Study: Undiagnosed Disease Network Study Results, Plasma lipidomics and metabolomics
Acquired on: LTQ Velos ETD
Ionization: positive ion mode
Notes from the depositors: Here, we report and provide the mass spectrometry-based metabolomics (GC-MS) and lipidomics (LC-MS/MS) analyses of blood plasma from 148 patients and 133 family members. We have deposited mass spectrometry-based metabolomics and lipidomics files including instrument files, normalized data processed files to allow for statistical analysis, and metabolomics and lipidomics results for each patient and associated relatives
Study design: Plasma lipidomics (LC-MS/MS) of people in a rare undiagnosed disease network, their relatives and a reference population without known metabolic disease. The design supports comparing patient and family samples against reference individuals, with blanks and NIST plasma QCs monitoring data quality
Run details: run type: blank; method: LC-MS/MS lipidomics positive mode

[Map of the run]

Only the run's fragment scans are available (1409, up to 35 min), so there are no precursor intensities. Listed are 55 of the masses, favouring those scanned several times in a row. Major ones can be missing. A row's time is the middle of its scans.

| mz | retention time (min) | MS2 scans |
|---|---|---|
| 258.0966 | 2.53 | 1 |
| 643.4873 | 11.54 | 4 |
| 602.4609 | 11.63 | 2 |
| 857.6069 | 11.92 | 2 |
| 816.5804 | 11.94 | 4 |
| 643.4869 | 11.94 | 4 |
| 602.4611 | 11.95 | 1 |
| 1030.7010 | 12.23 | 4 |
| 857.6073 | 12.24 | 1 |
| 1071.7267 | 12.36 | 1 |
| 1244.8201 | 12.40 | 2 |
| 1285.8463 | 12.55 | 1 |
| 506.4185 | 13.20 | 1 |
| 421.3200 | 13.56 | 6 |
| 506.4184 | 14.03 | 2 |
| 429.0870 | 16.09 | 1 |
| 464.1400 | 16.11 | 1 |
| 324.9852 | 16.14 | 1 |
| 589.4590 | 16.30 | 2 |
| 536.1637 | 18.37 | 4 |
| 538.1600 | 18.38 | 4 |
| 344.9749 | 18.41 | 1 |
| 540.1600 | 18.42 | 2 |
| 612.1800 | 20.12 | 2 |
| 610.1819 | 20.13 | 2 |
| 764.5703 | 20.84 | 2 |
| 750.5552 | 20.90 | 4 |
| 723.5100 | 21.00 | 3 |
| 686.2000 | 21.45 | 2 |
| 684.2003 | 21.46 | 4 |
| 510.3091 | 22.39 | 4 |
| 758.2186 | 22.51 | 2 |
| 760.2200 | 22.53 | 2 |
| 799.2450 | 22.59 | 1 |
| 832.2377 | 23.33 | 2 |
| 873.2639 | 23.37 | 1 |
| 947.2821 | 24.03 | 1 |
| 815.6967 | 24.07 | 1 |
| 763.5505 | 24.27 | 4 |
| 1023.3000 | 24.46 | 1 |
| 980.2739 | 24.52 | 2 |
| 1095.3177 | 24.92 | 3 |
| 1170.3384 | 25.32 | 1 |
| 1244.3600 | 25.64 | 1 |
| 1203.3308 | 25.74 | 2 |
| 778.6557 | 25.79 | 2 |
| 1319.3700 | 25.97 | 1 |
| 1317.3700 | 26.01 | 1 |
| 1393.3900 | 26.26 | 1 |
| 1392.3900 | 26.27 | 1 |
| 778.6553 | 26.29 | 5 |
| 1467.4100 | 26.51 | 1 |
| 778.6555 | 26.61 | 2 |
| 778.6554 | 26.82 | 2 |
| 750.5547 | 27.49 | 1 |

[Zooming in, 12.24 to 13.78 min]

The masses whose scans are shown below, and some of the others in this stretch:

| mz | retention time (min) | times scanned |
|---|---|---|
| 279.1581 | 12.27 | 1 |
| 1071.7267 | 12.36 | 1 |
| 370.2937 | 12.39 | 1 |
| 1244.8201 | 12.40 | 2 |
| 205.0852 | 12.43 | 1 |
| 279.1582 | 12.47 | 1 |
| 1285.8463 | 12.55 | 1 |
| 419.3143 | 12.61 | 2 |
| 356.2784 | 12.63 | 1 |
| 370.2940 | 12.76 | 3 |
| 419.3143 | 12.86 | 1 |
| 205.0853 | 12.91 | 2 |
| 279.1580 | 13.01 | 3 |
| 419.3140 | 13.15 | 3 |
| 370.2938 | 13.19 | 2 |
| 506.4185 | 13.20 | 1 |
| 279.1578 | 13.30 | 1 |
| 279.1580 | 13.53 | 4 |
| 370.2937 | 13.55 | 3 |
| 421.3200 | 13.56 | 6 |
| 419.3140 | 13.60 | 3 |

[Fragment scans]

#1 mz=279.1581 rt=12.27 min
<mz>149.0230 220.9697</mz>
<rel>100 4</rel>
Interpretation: Ion C16H23O4+, likely [M+H]+ of C16H22O4; structure open. Class: Benzene and substituted derivatives.
Peak formulas, by exact mass:
- 149.0230 = C8H5O3+
Structure candidates for C16H22O4 [M+H]+, most likely first:
- 0.26 Dibutyl phthalate, CCCCOC(=O)c1ccccc1C(=O)OCCCC
- 0.06 Diisobutyl phthalate, CC(C)COC(=O)c1ccccc1C(=O)OCC(C)C
- 0.06 Octyl hydrogen phthalate, CCCCCCCCOC(=O)c1ccccc1C(=O)O
- 0.62 other

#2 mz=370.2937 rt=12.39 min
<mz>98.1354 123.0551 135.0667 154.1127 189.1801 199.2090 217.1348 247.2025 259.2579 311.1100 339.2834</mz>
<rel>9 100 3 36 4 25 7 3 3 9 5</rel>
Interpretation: Ion formula probably C21H40NO4+. A better scan would help confirm this. Some main peaks are unassigned, so the spectrum may be mixed.

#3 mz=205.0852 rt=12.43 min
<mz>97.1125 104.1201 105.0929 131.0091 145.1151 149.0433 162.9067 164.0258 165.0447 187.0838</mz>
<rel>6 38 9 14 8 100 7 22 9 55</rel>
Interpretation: Ion formula probably C12H13O3+. A better scan would help confirm this. Some main peaks are unassigned, so the spectrum may be mixed.

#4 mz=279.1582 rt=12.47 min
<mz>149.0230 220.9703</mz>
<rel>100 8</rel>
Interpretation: Ion C16H23O4+, likely [M+H]+ of C16H22O4; structure open.
Peak formulas, by exact mass:
- 149.0230 = C8H5O3+
Structure candidates for C16H22O4 [M+H]+, most likely first:
- 0.26 Dibutyl phthalate, CCCCOC(=O)c1ccccc1C(=O)OCCCC
- 0.07 Octyl hydrogen phthalate, CCCCCCCCOC(=O)c1ccccc1C(=O)O
- 0.07 Diisobutyl phthalate, CC(C)COC(=O)c1ccccc1C(=O)OCC(C)C
- 0.60 other

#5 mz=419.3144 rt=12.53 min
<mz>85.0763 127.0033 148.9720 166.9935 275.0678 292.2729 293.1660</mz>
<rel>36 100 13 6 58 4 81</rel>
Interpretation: The ion is C26H43O4+. A better scan would help confirm this. Some main peaks are unassigned, so the spectrum may be mixed.

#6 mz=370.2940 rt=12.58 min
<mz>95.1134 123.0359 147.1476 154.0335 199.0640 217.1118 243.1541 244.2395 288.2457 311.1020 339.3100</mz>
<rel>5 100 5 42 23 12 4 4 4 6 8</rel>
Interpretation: Ion formula probably C21H40NO4+. A better scan would help confirm this. Some main peaks are unassigned, so the spectrum may be mixed.

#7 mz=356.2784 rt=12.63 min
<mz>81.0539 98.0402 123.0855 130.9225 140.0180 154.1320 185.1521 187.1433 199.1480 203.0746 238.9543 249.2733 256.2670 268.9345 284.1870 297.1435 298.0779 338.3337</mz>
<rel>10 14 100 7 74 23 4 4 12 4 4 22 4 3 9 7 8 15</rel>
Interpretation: Ion formula probably C20H38NO4+. Some main peaks are unassigned, so the spectrum may be mixed.

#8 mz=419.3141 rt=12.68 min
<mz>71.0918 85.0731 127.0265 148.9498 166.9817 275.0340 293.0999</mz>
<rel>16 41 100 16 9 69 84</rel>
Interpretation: The ion is C26H43O4+. A better scan would help confirm this. Some main peaks are unassigned, so the spectrum may be mixed.

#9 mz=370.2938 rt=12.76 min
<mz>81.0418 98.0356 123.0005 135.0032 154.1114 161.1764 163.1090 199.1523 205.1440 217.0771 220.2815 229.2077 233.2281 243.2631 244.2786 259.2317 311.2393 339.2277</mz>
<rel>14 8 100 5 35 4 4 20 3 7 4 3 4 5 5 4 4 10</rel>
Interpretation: Ion formula probably C21H40NO4+. A better scan would help confirm this. Some main peaks are unassigned, so the spectrum may be mixed.

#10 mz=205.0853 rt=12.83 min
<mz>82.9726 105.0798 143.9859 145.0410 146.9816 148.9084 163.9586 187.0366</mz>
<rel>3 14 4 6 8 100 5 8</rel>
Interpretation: Ion formula probably C12H13O3+. A better scan would help confirm this. Some main peaks are unassigned, so the spectrum may be mixed.

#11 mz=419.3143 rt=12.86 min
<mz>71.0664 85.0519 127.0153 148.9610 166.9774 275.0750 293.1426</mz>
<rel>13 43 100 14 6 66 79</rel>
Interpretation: The ion is C26H43O4+. A better scan would help confirm this. Some main peaks are unassigned, so the spectrum may be mixed.

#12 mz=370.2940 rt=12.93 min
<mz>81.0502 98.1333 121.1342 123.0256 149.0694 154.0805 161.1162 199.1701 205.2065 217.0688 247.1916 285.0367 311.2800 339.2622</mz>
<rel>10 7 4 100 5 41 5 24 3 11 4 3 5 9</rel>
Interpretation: Ion formula probably C21H40NO4+. A better scan would help confirm this.

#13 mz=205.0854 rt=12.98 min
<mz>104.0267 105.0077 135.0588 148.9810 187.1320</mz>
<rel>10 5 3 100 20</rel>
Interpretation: Ion formula probably C12H13O3+. A better scan would help confirm this. Some main peaks are unassigned, so the spectrum may be mixed.

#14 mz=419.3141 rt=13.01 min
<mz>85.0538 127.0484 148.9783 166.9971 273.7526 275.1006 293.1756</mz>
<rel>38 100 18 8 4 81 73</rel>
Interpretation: Ion formula probably C26H43O4+. A better scan would help confirm this. Some main peaks are unassigned, so the spectrum may be mixed.

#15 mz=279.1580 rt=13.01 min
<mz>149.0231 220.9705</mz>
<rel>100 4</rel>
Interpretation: Ion C16H23O4+, likely [M+H]+ of C16H22O4; structure open. Class: Benzene and substituted derivatives.
Peak formulas, by exact mass:
- 149.0231 = C8H5O3+
Structure candidates for C16H22O4 [M+H]+, most likely first:
- 0.26 Diisobutyl phthalate, CC(C)COC(=O)c1ccccc1C(=O)OCC(C)C
- 0.07 Dibutyl phthalate, CCCCOC(=O)c1ccccc1C(=O)OCCCC
- 0.06 Octyl hydrogen phthalate, CCCCCCCCOC(=O)c1ccccc1C(=O)O
- 0.61 other

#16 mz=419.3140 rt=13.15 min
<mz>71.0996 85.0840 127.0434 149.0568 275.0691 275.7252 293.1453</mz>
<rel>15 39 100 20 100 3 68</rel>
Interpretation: The ion is C26H43O4+. A better scan would help confirm this. Some main peaks are unassigned, so the spectrum may be mixed.

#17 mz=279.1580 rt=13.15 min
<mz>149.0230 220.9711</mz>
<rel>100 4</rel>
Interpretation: Ion C16H23O4+, likely [M+H]+ of C16H22O4; structure open. Class: Benzene and substituted derivatives.
Peak formulas, by exact mass:
- 149.0230 = C8H5O3+
Structure candidates for C16H22O4 [M+H]+, most likely first:
- 0.25 Octyl hydrogen phthalate, CCCCCCCCOC(=O)c1ccccc1C(=O)O
- 0.06 Dibutyl phthalate, CCCCOC(=O)c1ccccc1C(=O)OCCCC
- 0.06 Diisobutyl phthalate, CC(C)COC(=O)c1ccccc1C(=O)OCC(C)C
- 0.63 other

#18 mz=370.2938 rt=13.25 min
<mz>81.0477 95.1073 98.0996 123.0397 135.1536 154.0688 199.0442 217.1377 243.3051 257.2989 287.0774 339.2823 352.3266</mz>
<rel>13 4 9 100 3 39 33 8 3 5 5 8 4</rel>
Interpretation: Ion formula probably C21H40NO4+. Some main peaks are unassigned, so the spectrum may be mixed.

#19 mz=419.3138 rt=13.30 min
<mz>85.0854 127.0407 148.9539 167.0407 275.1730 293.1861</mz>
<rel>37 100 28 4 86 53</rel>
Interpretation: The ion is C26H43O4+. A better scan would help confirm this. Some main peaks are unassigned, so the spectrum may be mixed.

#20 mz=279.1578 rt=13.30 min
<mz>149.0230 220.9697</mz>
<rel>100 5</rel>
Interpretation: Ion C16H23O4+, likely [M+H]+ of C16H22O4; structure open. Class: Benzene and substituted derivatives.
Peak formulas, by exact mass:
- 149.0230 = C8H5O3+
Structure candidates for C16H22O4 [M+H]+, most likely first:
- 0.26 Diisobutyl phthalate, CC(C)COC(=O)c1ccccc1C(=O)OCC(C)C
- 0.06 Octyl hydrogen phthalate, CCCCCCCCOC(=O)c1ccccc1C(=O)O
- 0.06 Dibutyl phthalate, CCCCOC(=O)c1ccccc1C(=O)OCCCC
- 0.62 other

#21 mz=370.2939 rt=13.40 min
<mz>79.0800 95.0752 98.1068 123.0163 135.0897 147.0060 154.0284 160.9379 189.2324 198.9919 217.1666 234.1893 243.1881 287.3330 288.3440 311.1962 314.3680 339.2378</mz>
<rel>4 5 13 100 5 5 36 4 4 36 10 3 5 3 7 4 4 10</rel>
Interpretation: Ion formula probably C21H40NO4+. A better scan would help confirm this.

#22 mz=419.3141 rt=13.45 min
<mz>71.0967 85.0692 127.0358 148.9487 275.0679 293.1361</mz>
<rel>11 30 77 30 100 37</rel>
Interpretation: The ion is C26H43O4+. A better scan would help confirm this. Some main peaks are unassigned, so the spectrum may be mixed.

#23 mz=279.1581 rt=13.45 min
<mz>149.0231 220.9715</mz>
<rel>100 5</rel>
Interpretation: Ion C16H23O4+, likely [M+H]+ of C16H22O4; structure open. Class: Benzene and substituted derivatives.
Peak formulas, by exact mass:
- 149.0231 = C8H5O3+

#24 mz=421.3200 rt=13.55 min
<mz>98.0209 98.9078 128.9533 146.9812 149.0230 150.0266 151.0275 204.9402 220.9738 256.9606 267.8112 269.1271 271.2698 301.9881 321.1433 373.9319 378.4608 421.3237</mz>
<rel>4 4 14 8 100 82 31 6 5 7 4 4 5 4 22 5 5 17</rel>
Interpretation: Ion formula probably C26H43O4+. The selected precursor is its M+2 isotope peak.

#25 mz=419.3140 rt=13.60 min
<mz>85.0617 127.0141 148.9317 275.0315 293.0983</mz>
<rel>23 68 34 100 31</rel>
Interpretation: Ion formula probably C26H43O4+. A better scan would help confirm this. Some main peaks are unassigned, so the spectrum may be mixed.

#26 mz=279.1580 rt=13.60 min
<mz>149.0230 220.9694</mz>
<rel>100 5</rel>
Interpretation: Ion C16H23O4+, likely [M+H]+ of C16H22O4; structure open. Class: Benzene and substituted derivatives.
Peak formulas, by exact mass:
- 149.0230 = C8H5O3+

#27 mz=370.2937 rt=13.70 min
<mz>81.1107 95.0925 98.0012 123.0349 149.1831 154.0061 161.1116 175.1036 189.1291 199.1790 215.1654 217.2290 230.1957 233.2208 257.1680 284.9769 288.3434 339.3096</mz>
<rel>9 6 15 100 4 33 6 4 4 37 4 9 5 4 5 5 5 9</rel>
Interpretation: Ion formula probably C21H40NO4+. A better scan would help confirm this.

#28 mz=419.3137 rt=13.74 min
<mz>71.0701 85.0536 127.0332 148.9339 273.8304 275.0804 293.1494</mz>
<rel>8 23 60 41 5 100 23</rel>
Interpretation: Ion formula probably C26H43O4+. A better scan would help confirm this. Some main peaks are unassigned, so the spectrum may be mixed.

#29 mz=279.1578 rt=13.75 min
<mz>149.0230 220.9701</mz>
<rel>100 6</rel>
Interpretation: Ion C16H23O4+, likely [M+H]+ of C16H22O4; structure open. Class: Benzene and substituted derivatives.
Peak formulas, by exact mass:
- 149.0230 = C8H5O3+

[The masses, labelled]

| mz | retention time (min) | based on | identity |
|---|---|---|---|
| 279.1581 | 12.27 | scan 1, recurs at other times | probably C16H22O4 [M+H]+ (perhaps background, or a peak's tail) |
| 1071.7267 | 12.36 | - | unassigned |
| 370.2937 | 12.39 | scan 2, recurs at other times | tentatively C21H40NO4+ (the spectrum may be mixed) (perhaps background, or a peak's tail) |
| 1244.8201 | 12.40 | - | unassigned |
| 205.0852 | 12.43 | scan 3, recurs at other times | tentatively C12H13O3+ (the spectrum may be mixed) (perhaps background, or a peak's tail) |
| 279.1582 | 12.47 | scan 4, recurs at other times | probably C16H22O4 [M+H]+ (perhaps background, or a peak's tail) |
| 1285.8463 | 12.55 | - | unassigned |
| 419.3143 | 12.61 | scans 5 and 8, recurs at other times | probably C26H43O4+ (the spectrum may be mixed) (perhaps background, or a peak's tail) |
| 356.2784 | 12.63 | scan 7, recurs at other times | tentatively C20H38NO4+ (the spectrum may be mixed) (perhaps background, or a peak's tail) |
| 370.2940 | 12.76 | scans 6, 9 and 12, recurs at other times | tentatively C21H40NO4+ (the spectrum may be mixed) (perhaps background, or a peak's tail) |
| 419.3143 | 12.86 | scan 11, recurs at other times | probably C26H43O4+ (the spectrum may be mixed) (perhaps background, or a peak's tail) |
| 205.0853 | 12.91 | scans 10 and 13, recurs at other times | tentatively C12H13O3+ (the spectrum may be mixed) (perhaps background, or a peak's tail) |
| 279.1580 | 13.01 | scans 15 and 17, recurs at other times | probably C16H22O4 [M+H]+ (perhaps background, or a peak's tail) |
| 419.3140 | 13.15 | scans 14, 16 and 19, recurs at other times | tentatively C26H43O4+ (the spectrum may be mixed) (perhaps background, or a peak's tail) |
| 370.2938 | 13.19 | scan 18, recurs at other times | tentatively C21H40NO4+ (the spectrum may be mixed) (perhaps background, or a peak's tail) |
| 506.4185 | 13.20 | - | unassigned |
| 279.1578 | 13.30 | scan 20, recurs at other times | probably C16H22O4 [M+H]+ (perhaps background, or a peak's tail) |
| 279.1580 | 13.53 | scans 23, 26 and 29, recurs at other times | probably C16H22O4 [M+H]+ (perhaps background, or a peak's tail) |
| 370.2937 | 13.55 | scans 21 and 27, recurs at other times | tentatively C21H40NO4+ (perhaps background, or a peak's tail) |
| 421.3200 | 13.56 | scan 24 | perhaps an isotope peak of C26H43O4+ |
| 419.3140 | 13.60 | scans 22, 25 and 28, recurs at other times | probably C26H43O4+ (the spectrum may be mixed) (perhaps background, or a peak's tail) |